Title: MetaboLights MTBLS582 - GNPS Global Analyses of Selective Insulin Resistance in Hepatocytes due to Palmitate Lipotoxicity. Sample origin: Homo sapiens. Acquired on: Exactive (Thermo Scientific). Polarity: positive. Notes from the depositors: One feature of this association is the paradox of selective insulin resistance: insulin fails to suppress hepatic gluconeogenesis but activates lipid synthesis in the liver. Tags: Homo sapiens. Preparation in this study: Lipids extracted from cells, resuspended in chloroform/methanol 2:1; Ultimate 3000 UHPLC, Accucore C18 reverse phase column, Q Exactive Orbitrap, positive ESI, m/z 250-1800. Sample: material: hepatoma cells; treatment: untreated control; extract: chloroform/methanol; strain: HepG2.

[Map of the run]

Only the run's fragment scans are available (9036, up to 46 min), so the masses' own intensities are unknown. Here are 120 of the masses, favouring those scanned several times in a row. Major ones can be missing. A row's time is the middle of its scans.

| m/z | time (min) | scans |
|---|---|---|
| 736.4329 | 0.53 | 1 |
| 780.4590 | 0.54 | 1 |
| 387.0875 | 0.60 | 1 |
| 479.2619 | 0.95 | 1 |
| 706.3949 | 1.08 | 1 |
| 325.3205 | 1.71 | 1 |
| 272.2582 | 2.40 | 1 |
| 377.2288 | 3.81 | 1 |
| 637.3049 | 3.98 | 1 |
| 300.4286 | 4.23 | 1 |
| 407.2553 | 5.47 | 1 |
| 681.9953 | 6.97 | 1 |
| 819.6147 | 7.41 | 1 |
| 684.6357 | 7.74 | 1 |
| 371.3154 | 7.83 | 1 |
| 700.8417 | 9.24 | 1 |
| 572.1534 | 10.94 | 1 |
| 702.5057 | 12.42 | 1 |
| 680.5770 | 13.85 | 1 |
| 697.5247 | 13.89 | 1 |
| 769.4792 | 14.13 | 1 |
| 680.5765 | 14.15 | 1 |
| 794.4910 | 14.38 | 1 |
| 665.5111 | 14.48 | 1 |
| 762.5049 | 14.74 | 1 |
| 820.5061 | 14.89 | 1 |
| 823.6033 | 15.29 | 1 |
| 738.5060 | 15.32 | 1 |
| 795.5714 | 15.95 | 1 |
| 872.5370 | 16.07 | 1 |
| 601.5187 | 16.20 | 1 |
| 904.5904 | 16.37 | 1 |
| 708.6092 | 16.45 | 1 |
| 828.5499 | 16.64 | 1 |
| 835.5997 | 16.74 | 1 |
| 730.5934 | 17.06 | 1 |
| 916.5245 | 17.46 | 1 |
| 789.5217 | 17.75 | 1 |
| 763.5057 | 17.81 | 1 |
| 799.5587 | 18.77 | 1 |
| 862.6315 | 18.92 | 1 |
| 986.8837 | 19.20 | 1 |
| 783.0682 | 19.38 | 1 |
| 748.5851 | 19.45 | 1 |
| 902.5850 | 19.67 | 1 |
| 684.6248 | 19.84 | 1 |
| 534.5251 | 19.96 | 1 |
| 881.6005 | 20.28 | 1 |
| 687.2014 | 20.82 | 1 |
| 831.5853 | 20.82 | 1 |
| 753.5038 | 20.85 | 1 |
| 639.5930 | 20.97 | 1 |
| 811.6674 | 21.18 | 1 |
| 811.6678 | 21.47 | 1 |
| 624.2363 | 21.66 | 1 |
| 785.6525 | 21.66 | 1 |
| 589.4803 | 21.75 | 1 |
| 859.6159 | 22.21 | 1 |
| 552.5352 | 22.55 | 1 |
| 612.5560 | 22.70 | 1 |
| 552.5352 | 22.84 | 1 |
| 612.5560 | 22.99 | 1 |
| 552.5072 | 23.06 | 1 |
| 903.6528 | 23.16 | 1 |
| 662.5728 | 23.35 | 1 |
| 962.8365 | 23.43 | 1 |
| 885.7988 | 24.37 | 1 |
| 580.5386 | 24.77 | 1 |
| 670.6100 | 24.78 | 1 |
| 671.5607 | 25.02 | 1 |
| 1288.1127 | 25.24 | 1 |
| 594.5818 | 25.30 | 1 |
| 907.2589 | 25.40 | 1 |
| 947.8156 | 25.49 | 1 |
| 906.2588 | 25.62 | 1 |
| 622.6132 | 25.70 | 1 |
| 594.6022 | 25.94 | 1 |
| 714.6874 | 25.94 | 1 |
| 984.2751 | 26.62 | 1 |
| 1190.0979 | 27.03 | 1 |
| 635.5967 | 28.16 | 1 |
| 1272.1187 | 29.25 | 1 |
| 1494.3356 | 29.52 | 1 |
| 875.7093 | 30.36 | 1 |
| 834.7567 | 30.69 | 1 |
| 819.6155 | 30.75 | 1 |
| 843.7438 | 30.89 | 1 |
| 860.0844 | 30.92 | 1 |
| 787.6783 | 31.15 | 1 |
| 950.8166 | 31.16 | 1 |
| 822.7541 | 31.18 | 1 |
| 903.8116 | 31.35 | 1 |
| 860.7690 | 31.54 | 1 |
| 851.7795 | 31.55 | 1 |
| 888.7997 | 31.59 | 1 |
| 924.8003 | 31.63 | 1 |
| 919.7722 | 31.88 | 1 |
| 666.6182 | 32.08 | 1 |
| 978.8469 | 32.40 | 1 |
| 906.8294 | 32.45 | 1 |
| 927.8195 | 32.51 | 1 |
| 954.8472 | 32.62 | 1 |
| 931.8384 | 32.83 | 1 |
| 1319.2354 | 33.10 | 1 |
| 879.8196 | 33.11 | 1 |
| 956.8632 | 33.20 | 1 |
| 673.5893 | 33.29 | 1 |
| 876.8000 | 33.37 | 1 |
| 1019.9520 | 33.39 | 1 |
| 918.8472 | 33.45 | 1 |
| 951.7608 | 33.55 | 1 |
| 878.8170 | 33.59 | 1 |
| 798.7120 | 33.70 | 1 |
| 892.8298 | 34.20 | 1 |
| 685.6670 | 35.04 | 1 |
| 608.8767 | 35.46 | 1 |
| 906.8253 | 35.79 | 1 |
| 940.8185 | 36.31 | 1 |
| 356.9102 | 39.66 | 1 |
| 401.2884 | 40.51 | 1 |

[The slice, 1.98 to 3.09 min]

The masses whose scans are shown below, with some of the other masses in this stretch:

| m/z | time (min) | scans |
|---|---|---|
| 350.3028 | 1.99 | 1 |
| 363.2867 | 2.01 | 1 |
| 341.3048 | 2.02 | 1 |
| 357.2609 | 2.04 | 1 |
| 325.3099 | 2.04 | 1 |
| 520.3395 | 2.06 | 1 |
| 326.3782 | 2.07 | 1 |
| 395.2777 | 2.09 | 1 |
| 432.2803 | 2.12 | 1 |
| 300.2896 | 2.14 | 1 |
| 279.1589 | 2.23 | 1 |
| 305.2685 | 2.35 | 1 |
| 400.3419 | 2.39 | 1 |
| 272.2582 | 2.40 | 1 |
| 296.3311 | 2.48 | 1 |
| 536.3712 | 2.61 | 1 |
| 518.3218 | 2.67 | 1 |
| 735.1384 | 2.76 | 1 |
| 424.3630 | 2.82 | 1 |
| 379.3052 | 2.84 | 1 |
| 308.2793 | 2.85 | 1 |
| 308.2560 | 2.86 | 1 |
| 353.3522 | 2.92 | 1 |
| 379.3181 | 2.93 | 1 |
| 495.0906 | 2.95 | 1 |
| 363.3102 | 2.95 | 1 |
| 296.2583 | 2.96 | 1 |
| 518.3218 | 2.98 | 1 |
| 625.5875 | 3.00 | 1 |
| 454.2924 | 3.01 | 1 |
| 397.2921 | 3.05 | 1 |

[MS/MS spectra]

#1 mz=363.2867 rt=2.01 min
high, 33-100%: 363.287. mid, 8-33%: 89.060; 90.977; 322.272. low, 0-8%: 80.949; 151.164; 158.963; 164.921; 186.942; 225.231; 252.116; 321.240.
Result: Losses from the precursor: C3H6 to 321.240. Ion formula C21H40NaO3+; adduct and structure open. Another ion of the same compound would help confirm this.

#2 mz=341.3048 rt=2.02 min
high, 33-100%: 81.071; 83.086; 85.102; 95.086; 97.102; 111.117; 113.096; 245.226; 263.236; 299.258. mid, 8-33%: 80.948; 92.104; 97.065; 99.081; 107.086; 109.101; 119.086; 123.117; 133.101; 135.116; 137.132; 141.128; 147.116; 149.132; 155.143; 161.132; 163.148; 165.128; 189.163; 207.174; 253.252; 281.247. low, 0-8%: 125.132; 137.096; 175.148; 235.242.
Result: Losses from the precursor: C3H6 to 299.258. Peaks explained: 113.096 C7H13O+, 97.102 C7H13+. Likely formula C21H40O3 ([M+H]+, ion C21H41O3+).

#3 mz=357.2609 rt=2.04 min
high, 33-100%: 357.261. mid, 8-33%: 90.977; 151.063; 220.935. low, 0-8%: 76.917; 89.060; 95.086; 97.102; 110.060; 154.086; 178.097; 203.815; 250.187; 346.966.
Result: Ion formula C18H38NaO5+; adduct and structure open. Another ion of the same compound would help confirm this.

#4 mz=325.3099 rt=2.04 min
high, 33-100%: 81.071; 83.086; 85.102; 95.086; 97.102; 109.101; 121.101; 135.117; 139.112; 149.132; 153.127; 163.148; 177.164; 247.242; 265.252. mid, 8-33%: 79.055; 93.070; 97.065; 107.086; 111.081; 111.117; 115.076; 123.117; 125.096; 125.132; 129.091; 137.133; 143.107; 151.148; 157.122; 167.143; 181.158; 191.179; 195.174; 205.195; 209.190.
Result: Ion formula C21H41O2+; adduct and structure open. Likely class: Fatty Acyls.

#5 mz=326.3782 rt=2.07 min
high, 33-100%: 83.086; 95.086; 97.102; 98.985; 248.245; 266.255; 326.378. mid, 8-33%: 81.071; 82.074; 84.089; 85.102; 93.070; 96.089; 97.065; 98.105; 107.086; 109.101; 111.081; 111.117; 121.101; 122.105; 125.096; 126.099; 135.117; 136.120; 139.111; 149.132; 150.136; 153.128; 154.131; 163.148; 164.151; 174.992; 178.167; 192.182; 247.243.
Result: Tentative composition C22H48N+. This spectrum alone may not be enough to confirm it. Much of the strong signal is not assigned to this ion.

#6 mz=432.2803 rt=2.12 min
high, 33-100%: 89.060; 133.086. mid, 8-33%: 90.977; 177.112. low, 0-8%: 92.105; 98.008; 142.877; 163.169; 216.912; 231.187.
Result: Fragments with one fitting formula: 133.086 C6H13O3+, 89.060 C4H9O2+. Possible markers: 133.086 (polyethylene glycol unit), 89.060 (polyethylene glycol unit). Formula: undetermined. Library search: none.

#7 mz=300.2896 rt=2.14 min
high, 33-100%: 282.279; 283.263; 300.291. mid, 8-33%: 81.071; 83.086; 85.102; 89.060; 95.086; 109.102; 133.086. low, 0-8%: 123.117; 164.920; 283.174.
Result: Ion formula C18H38NO2+; adduct and structure open.

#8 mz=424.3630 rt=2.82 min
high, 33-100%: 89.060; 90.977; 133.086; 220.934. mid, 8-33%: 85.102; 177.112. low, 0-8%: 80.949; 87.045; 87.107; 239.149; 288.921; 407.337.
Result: Tentatively Laureth-5, CCCCCCCCCCCCOCCOCCOCCOCCOCCO or a related isomer (C22H46O6, [M+NH4]+). Likely class: Organooxygen compounds.

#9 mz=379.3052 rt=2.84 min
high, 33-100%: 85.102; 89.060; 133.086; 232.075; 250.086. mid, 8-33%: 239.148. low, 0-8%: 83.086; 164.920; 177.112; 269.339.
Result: Tentative composition C20H43O6+. Another ion of the same compound would help confirm this.

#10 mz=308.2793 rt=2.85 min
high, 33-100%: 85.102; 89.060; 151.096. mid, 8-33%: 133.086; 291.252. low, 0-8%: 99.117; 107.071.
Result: Fragment formulas: 151.096 C6H15O4+, 107.071 C4H11O3+, 99.117 C7H15+, 85.102 C6H13+. Tentatively 2-[2-(2-decoxyethoxy)ethoxy]ethanol, CCCCCCCCCCOCCOCCOCCO or a related isomer (C16H34O4, [M+NH4]+). Likely class: Organooxygen compounds.
Structure candidates for C16H34O4 [M+NH4]+, most likely first: 2-[2-(2-decoxyethoxy)ethoxy]ethanol, CCCCCCCCCCOCCOCCOCCO: 0.44 | 2-[2-[2-(8-methylnonoxy)ethoxy]ethoxy]ethanol, CC(C)CCCCCCCOCCOCCOCCO: 0.11 | other: 0.45

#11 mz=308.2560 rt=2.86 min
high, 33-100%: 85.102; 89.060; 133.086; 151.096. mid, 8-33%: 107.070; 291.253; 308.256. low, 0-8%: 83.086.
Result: [M+Na]+ of C17H35NO2; probably Pentadecanoyl Ethanolamide, CCCCCCCCCCCCCCC(=O)NCCO or a near isomer. Another ion of the same compound would help confirm this.

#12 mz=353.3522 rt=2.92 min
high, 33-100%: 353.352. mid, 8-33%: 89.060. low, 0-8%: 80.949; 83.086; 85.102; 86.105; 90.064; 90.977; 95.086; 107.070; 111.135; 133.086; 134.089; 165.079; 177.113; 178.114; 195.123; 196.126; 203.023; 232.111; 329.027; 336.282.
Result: Fragments with one fitting formula: 89.060 C4H9O2+, 85.102 C6H13+. Possible markers: 89.060 (polyethylene glycol unit). Formula: undetermined. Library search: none.

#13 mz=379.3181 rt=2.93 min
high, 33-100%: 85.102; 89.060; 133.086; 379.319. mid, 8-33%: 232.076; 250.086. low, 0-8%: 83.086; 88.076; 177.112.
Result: Fragment formulas: 85.102 C6H13+, 83.086 C6H11+. Tentative composition C22H44NaO3+.

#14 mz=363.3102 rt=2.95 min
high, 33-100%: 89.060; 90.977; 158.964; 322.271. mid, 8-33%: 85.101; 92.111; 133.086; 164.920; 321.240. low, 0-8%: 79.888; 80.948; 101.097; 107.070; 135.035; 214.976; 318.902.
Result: Fragments with one fitting formula: 107.070 C4H11O3+, 89.060 C4H9O2+, 85.101 C6H13+. Possible markers: 89.060 (polyethylene glycol unit). Formula: undetermined. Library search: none.

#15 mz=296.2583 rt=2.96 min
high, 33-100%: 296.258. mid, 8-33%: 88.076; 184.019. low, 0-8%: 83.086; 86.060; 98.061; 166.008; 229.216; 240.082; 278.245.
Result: Fragments with one fitting formula: 98.061 C5H8NO+, 88.076 C4H10NO+. Formula: undetermined. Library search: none.

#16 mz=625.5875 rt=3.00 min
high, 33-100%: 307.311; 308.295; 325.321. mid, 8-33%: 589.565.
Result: Ion formula C38H77N2O4+; adduct and structure open.

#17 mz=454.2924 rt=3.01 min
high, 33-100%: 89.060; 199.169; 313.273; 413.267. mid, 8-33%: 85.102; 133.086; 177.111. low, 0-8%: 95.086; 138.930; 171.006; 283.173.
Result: Losses from the precursor: C2H8NO4P to 313.273. Fragments: 413.267 C19H42O7P+, 199.169 C12H23O2+. Ion formula C21H45NO7P+; adduct and structure open. Likely class: Glycerophospholipids.

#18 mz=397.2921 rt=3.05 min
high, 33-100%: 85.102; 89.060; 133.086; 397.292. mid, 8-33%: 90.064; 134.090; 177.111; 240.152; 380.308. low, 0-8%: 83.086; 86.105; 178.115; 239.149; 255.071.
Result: Fragments with one fitting formula: 89.060 C4H9O2+, 85.102 C6H13+. Possible markers: 89.060 (polyethylene glycol unit). Formula: undetermined. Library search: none.

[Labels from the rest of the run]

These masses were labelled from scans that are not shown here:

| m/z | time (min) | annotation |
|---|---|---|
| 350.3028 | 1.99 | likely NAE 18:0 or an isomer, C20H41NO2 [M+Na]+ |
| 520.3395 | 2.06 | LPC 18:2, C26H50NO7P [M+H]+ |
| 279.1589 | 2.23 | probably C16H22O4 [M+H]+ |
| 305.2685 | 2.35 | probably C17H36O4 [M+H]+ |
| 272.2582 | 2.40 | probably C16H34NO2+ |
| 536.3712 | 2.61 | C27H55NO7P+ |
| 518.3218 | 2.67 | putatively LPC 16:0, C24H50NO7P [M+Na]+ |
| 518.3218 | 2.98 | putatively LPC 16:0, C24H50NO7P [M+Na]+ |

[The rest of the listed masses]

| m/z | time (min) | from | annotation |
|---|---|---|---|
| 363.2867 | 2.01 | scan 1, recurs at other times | probably C21H40NaO3+ (perhaps background, or a peak's tail) |
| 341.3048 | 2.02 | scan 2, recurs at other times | probably C21H40O3 [M+H]+ (perhaps background, or a peak's tail) |
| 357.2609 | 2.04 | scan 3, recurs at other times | probably C18H38NaO5+ (perhaps background, or a peak's tail) |
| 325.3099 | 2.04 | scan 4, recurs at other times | C21H41O2+ (perhaps background, or a peak's tail) |
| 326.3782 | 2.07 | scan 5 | tentatively C22H48N+ (the spectrum may be mixed) |
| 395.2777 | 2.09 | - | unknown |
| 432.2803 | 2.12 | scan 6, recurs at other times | unknown (perhaps background, or a peak's tail) |
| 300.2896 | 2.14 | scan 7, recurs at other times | probably C18H38NO2+ (perhaps background, or a peak's tail) |
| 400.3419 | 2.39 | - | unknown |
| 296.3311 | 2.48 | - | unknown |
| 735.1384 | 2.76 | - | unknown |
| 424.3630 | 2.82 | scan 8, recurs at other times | tentatively Laureth-5 or an isomer, C22H46O6 [M+NH4]+, usually a lab contaminant (perhaps background, or a peak's tail) |
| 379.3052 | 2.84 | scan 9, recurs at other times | tentatively C20H43O6+ (perhaps background, or a peak's tail) |
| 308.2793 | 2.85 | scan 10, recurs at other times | tentatively 2-[2-(2-decoxyethoxy)ethoxy]ethanol or an isomer, C16H34O4 [M+NH4]+, usually a lab contaminant (perhaps background, or a peak's tail) |
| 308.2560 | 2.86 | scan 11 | likely Pentadecanoyl Ethanolamide or an isomer, C17H35NO2 [M+Na]+ |
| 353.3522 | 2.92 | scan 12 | unknown |
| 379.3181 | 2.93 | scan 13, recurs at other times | tentatively C22H44NaO3+ (perhaps background, or a peak's tail) |
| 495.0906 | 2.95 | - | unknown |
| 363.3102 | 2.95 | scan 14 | unknown |
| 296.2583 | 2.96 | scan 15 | unknown |
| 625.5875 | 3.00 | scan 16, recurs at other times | probably C38H77N2O4+ (perhaps background, or a peak's tail) |
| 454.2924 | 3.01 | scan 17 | C21H45NO7P+ |
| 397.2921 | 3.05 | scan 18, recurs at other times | unknown (perhaps background, or a peak's tail) |